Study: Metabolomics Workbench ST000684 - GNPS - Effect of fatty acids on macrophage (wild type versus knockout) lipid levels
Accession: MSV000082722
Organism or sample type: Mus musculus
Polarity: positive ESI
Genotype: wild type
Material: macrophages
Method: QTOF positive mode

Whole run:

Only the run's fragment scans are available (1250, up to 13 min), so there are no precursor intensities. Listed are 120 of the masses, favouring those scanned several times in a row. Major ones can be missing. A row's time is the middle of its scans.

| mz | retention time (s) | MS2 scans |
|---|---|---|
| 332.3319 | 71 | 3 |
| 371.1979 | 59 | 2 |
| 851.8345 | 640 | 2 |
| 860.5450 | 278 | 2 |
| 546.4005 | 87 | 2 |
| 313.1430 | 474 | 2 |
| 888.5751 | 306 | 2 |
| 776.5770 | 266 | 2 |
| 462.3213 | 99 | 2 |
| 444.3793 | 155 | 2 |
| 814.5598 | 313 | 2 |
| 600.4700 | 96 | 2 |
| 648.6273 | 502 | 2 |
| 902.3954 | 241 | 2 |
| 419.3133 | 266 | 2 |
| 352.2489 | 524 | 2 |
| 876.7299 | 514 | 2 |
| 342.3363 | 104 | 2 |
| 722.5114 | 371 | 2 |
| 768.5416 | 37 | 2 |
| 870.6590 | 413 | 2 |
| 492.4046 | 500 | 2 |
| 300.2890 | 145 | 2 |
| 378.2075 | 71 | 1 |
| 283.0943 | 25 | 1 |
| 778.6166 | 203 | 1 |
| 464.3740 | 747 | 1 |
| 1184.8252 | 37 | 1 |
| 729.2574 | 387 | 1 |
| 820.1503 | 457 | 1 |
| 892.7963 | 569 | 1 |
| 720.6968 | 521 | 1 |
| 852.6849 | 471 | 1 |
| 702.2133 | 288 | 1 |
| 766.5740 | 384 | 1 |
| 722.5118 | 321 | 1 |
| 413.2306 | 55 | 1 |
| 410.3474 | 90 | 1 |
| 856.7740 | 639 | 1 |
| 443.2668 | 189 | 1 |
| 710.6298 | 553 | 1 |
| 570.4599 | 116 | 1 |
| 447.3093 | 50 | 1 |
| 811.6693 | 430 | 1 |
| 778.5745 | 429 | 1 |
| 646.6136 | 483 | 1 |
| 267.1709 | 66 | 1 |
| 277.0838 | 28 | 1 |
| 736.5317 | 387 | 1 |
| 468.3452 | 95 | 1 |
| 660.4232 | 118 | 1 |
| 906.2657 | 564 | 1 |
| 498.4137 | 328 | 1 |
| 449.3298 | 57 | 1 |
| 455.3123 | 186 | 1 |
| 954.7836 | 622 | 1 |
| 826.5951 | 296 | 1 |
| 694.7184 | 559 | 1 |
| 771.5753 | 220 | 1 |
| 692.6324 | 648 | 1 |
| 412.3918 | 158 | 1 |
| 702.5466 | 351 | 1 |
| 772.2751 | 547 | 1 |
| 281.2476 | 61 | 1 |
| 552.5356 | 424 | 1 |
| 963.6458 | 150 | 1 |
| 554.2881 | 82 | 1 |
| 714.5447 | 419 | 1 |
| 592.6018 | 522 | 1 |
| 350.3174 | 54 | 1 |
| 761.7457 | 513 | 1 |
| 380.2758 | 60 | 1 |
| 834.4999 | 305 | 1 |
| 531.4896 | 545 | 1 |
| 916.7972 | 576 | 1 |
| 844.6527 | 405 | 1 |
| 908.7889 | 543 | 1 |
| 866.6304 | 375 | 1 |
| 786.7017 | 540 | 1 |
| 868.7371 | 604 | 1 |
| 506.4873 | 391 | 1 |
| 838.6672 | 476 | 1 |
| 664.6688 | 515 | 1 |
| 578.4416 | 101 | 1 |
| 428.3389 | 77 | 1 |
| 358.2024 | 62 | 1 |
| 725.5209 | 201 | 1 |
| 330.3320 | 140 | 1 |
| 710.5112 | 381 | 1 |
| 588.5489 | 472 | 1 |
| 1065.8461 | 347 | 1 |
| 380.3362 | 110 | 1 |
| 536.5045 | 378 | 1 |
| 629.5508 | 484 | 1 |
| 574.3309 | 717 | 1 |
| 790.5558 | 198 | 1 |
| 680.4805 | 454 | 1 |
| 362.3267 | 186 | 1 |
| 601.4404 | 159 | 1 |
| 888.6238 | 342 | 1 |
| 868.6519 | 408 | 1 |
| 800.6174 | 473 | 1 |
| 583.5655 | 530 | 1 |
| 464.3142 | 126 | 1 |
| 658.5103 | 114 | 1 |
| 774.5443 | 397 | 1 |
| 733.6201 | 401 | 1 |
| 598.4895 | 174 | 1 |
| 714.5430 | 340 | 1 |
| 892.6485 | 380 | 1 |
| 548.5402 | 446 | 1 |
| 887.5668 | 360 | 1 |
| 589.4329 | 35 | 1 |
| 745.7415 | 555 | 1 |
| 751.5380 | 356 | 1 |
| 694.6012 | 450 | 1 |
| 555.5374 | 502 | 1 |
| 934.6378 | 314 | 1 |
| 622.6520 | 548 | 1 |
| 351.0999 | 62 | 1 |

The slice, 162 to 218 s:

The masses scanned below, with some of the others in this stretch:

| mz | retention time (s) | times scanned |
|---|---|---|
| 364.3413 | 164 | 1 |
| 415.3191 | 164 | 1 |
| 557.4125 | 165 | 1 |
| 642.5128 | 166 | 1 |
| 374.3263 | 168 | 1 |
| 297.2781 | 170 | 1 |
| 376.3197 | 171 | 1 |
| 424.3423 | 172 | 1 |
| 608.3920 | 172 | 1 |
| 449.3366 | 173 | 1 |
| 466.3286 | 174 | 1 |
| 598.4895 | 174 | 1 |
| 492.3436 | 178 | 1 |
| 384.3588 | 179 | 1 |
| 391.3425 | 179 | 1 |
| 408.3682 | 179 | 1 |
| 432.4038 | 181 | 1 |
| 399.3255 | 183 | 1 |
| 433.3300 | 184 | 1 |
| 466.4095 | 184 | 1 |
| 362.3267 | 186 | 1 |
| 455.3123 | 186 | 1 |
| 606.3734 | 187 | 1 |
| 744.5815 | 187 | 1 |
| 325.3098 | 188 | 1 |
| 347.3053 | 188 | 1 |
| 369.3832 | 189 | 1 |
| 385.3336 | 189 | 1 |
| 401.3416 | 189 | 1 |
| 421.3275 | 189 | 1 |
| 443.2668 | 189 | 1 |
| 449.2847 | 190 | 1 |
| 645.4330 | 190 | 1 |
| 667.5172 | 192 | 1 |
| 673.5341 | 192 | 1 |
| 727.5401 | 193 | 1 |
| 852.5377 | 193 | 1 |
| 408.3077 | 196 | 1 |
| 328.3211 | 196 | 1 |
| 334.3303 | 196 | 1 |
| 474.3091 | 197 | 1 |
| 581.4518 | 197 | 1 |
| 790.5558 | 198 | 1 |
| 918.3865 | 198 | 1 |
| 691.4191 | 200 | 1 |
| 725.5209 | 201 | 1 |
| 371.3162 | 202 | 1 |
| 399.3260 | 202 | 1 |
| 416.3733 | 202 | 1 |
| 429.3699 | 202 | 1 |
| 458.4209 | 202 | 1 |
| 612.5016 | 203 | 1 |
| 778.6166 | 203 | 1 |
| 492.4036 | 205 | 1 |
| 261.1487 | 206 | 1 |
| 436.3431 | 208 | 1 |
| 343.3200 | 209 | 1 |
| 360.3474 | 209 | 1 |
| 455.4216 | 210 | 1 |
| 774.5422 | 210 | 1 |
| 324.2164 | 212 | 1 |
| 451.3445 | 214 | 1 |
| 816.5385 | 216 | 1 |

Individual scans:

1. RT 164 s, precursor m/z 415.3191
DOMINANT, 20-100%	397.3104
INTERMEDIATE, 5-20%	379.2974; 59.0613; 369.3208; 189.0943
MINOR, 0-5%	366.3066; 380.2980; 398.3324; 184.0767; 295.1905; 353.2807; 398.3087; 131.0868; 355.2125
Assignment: Neutral losses: 2 H2O to 379.2974. Tentative formulas, best first: C27H43O3+ 0.73. Under C27H43O3+: fragments: 397.3104 C27H41O2+, 379.2974 C27H39O+.

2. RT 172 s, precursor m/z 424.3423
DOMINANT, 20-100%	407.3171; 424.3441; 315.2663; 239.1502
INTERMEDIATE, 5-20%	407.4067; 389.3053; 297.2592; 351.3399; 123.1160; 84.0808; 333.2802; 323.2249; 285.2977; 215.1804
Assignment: Composition C25H46NO4+; not identified further.
Annotated peaks: 123.1160: C9H15+ | 215.1804: C16H23+ | 239.1502: C13H21NO3+• | 315.2663: C22H35O+ | 333.2802: C22H37O2+ (C3H9NO2 lost) | 389.3053: C25H41O3+ (H2O + NH3 lost) | 407.3171: C25H43O4+ (NH3 lost) | 424.3441: C25H46NO4+ precursor

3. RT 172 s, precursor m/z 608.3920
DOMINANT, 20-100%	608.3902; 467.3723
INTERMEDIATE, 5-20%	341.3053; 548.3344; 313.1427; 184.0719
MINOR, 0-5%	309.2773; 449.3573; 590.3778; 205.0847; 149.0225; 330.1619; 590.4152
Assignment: Composition C30H59NO9P+; not identified further. Class: Glycerophospholipids.
Annotated peaks: 184.0719: C5H15NO4P+ | 205.0847: C12H13O3+ | 309.2773: C20H37O2+ | 313.1427: C19H21O4+ | 341.3053: C21H41O3+ | 467.3723: C28H51O5+ (C2H8NO4P lost) | 548.3344: C27H51NO8P+ (C3H8O lost) | 590.3778: C30H57NO8P+ (H2O lost) | 608.3902: C30H59NO9P+ precursor

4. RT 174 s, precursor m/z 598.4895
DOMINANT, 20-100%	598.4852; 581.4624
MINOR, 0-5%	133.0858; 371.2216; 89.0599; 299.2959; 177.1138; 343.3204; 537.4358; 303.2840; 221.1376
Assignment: Likely formula C31H64O9 ([M+NH4]+, ion C31H68NO9+). Class: Organooxygen compounds.
Possible structures for C31H64O9 [M+NH4]+ (probability): CCCCCCCCCCCCCCCOCCOCCOCCOCCOCCOCCOCCOCCO (49%) | CC(C)CCCC(C)CCCC(C)CCOCCOCCOCCOCCOCCOCCOCCOCCO (5%) | none of these (46%)
Annotated peaks: 581.4624: C31H65O9+ (NH3 lost) | 598.4852: C31H68NO9+ precursor

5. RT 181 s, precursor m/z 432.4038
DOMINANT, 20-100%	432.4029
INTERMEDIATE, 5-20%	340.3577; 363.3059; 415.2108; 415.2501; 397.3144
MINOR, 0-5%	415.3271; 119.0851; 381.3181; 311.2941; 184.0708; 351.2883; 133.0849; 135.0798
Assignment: Fragments with one fitting formula: 119.0851 C9H11+.

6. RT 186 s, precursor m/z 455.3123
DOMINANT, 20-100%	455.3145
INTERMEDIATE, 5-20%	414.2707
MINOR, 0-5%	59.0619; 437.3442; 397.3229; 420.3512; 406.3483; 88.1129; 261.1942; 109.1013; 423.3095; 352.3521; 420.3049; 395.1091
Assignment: Best ion formula, uncertain: C27H44NaO4+. This ion alone may not settle the call.

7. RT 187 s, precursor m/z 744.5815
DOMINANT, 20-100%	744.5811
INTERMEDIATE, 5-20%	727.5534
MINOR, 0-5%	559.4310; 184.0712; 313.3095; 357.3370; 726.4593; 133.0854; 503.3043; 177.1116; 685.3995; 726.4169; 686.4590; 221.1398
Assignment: Neutral losses: NH3 to 727.5534.

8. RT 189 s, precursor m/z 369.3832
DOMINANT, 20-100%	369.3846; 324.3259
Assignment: Likely formula C23H48N2O ([M+H]+, ion C23H49N2O+).
Possible structures for C23H48N2O [M+H]+ (probability): Stearamidopropyl dimethylamine, CCCCCCCCCCCCCCCCCC(=O)NCCCN(C)C (39%) | N-[3-(dimethylamino)propyl]-16-methylheptadecanamide, CC(C)CCCCCCCCCCCCCCC(=O)NCCCN(C)C (24%) | N-[1-(dimethylamino)propan-2-yl]octadecanamide, CCCCCCCCCCCCCCCCCC(=O)NC(C)CN(C)C (7%) | none of these (30%)
Annotated peaks: 324.3259: C21H42NO+ (C2H7N lost) | 369.3846: C23H49N2O+ precursor

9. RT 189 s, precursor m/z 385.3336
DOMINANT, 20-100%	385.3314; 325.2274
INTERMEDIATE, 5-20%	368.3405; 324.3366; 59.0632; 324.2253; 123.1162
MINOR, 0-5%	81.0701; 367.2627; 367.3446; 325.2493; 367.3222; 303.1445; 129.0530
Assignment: Best ion formula, uncertain: C23H45O4+. A better scan would help confirm this.

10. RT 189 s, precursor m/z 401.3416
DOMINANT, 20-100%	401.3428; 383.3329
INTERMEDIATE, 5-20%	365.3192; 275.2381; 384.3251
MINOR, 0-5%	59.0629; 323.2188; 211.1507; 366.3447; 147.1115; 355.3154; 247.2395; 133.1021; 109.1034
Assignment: Composition C27H45O2+; not identified further. A better scan would help confirm this.

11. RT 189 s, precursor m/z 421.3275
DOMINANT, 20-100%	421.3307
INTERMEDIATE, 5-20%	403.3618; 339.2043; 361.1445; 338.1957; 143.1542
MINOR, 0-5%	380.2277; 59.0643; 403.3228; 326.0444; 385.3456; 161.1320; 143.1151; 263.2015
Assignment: Fragments with one fitting formula: 161.1320 C12H17+, 143.1542 C8H19N2+.

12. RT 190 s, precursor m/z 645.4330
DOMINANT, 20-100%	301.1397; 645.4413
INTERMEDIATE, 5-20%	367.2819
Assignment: Tentative formulas, best first: C33H61N2O10+ 0.10.

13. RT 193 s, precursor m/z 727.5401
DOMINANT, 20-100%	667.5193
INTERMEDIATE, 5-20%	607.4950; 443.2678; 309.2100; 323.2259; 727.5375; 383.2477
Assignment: Neutral losses: C2H4O2 to 667.5193. Tentative formulas, best first: C38H81O8P2+ 0.28; C40H76N2O7P+ 0.21.

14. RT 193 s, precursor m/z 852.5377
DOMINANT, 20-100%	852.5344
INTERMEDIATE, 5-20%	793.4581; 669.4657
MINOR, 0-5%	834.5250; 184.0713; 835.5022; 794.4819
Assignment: Likely formula C44H80NO11P ([M+Na]+, ion C44H80NNaO11P+). Class: Glycerophospholipids.
Possible structures for C44H80NO11P [M+Na]+ (probability): p-isopge2-pc, CCCCCCCCCCCCCCCC(=O)OCC(COP(=O)([O-])OCC[N+](C)(C)C)OC(=O)CCCC=CCC1C(=O)CC(O)C1C=CC(O)CCCCC (9%) | CCCCCC=CCC(O)C(O)CCCCCCCC(=O)OCC(COP(=O)([O-])OCC[N+](C)(C)C)OC(=O)CCCCCCCCc1oc(CCC)c(C)c1C (5%) | CCCCCC=CCC(O)C(O)CCCCCCCC(=O)OC(COC(=O)CCCCCCCCc1oc(CCC)c(C)c1C)COP(=O)([O-])OCC[N+](C)(C)C (4%) | CCCCCCCCCCCCCCCC(=O)OCC(COP(=O)([O-])OCC[N+](C)(C)C)OC(=O)CCCC=CCC(C(C)=O)C(C=O)C=CC(O)CCCCC (4%) | none of these (78%)
Annotated peaks: 793.4581: C41H71NaO11P+ (C3H9N lost) | 834.5250: C44H78NNaO10P+ (H2O lost) | 852.5344: C44H80NNaO11P+ precursor

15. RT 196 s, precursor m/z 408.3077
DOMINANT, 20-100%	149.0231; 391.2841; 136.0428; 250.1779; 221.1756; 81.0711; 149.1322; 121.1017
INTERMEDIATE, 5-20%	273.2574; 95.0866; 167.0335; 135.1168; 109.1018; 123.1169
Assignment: Fragments with one fitting formula: 149.1322 C11H17+, 135.1168 C10H15+, 123.1169 C9H15+, 121.1017 C9H13+, 109.1018 C8H13+.

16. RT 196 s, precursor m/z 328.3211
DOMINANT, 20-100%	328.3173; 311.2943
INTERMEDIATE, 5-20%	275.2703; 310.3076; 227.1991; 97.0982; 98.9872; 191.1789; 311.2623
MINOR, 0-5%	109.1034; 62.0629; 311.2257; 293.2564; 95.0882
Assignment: Neutral losses: NH3 to 311.2943.

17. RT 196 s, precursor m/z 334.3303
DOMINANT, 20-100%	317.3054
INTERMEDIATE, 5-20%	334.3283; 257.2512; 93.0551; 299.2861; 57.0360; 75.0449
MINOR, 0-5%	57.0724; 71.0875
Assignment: Fragments with one fitting formula: 93.0551 C3H9O3+, 75.0449 C3H7O2+.

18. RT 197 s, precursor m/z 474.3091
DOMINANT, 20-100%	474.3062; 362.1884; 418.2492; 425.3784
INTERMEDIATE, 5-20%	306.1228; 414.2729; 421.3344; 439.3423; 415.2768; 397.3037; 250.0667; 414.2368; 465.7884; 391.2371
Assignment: No annotation.

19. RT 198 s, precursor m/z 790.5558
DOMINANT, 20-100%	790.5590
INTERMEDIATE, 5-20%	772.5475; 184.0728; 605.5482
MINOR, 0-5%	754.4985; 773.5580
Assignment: phosphatidylserine; PS 36:1; C42H80NO10P; [M+H]+.
Annotated peaks: 605.5482: C39H73O4+ (C3H8NO6P lost) | 772.5475: C42H79NO9P+ (H2O lost) | 790.5590: C42H81NO10P+ precursor

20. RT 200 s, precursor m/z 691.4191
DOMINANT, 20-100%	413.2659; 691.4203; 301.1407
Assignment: Best ion formula, uncertain: C40H60NaO8+.
Annotated peaks: 301.1407: C16H22NaO4+ | 691.4203: C40H60NaO8+ precursor

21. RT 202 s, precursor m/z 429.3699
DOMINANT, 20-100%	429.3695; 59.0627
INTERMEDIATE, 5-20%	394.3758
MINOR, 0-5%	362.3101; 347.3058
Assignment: Best ion formula, uncertain: C24H49N2O4+. This ion alone may not settle the call.

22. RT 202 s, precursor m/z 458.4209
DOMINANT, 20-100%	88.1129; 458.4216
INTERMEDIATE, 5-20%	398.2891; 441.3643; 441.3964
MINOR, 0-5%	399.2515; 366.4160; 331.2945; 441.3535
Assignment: Best ion formula, uncertain: C27H56NO4+. A better scan would help confirm this.
Annotated peaks: 88.1129: C5H14N+ | 458.4216: C27H56NO4+ precursor

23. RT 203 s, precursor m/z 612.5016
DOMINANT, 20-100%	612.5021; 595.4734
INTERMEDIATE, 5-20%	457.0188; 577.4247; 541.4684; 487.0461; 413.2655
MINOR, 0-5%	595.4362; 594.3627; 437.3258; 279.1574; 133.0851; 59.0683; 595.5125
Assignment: Neutral losses: NH3 to 595.4734.

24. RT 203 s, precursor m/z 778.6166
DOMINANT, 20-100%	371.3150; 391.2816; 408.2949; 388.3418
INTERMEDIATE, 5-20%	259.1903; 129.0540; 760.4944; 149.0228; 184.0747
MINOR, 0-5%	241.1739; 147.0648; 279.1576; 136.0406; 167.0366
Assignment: Best ion formula, uncertain: C46H84NO8+. This ion alone may not settle the call.
Annotated peaks: 129.0540: C6H9O3+ | 147.0648: C6H11O4+ | 149.0228: C8H5O3+ | 184.0747: C12H10NO+ | 259.1903: C14H27O4+ | 279.1576: C16H23O4+ | 371.3150: C22H43O4+ | 388.3418: C22H46NO4+ | 391.2816: C24H39O4+ | 408.2949: C20H42NO7+

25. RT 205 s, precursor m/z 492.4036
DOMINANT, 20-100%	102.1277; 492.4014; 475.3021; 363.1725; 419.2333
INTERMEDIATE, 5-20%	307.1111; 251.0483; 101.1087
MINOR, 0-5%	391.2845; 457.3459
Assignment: Best ion formula, uncertain: C28H55NNaO4+. This ion alone may not settle the call.

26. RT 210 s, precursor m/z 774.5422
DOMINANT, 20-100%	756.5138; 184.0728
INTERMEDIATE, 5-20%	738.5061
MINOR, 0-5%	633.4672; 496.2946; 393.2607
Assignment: Best ion formula, uncertain: C45H77NO7P+.

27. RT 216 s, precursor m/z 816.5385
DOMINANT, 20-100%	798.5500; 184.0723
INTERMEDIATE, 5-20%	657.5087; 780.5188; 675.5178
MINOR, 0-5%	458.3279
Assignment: Best ion formula, uncertain: C43H79NO11P+.

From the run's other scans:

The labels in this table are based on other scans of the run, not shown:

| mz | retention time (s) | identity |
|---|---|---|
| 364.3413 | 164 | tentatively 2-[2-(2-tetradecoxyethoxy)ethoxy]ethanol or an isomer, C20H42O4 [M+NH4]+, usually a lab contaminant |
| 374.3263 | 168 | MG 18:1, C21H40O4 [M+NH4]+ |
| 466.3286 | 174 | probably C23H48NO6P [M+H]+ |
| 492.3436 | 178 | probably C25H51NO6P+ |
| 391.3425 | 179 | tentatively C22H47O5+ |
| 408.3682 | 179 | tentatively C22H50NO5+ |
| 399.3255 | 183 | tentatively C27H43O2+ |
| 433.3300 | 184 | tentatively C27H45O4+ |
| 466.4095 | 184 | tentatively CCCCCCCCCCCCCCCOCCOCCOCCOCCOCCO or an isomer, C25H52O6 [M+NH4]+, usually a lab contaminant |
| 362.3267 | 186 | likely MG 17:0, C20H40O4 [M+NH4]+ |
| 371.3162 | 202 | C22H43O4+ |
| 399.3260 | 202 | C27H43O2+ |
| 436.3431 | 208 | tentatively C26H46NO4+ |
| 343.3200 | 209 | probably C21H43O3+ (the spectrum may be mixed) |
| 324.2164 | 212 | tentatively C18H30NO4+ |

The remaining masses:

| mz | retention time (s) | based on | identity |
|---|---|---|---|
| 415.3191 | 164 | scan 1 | no label |
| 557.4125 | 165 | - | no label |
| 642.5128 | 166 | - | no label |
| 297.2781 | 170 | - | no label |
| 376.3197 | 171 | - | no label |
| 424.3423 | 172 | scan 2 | C25H46NO4+ |
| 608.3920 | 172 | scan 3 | C30H59NO9P+ |
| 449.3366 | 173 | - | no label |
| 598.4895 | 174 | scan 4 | probably C31H64O9 [M+NH4]+ |
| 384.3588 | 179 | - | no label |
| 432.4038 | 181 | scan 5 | no label |
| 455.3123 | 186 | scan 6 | tentatively C27H44NaO4+ |
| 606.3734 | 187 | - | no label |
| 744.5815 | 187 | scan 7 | no label |
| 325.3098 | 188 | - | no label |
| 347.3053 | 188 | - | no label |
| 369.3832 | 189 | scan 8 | probably C23H48N2O [M+H]+ |
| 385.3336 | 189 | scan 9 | tentatively C23H45O4+ |
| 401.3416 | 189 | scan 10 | probably C27H45O2+ |
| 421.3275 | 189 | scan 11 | no label |
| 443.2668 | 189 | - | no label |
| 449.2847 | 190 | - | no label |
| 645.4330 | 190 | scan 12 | no label |
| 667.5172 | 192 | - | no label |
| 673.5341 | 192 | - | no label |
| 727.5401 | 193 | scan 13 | no label |
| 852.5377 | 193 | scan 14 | probably C44H80NO11P [M+Na]+ |
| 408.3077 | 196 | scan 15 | no label |
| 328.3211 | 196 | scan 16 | no label |
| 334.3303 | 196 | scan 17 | no label |
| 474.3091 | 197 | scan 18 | no label |
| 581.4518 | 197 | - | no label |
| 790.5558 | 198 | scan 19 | PS 36:1, C42H80NO10P [M+H]+ |
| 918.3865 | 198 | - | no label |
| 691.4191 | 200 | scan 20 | tentatively C40H60NaO8+ |
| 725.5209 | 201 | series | likely an ethoxylated polymer, one of a series with steps of C2H4O |
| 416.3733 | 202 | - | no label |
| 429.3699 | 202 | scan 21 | tentatively C24H49N2O4+ |
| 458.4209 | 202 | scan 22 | tentatively C27H56NO4+ |
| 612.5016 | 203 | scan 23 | no label |
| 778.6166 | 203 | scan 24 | tentatively C46H84NO8+ |
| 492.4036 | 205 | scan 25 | tentatively C28H55NNaO4+ |
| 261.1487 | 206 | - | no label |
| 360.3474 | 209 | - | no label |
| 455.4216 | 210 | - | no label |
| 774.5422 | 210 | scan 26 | tentatively C45H77NO7P+ |
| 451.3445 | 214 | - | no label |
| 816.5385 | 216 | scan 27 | tentatively C43H79NO11P+ |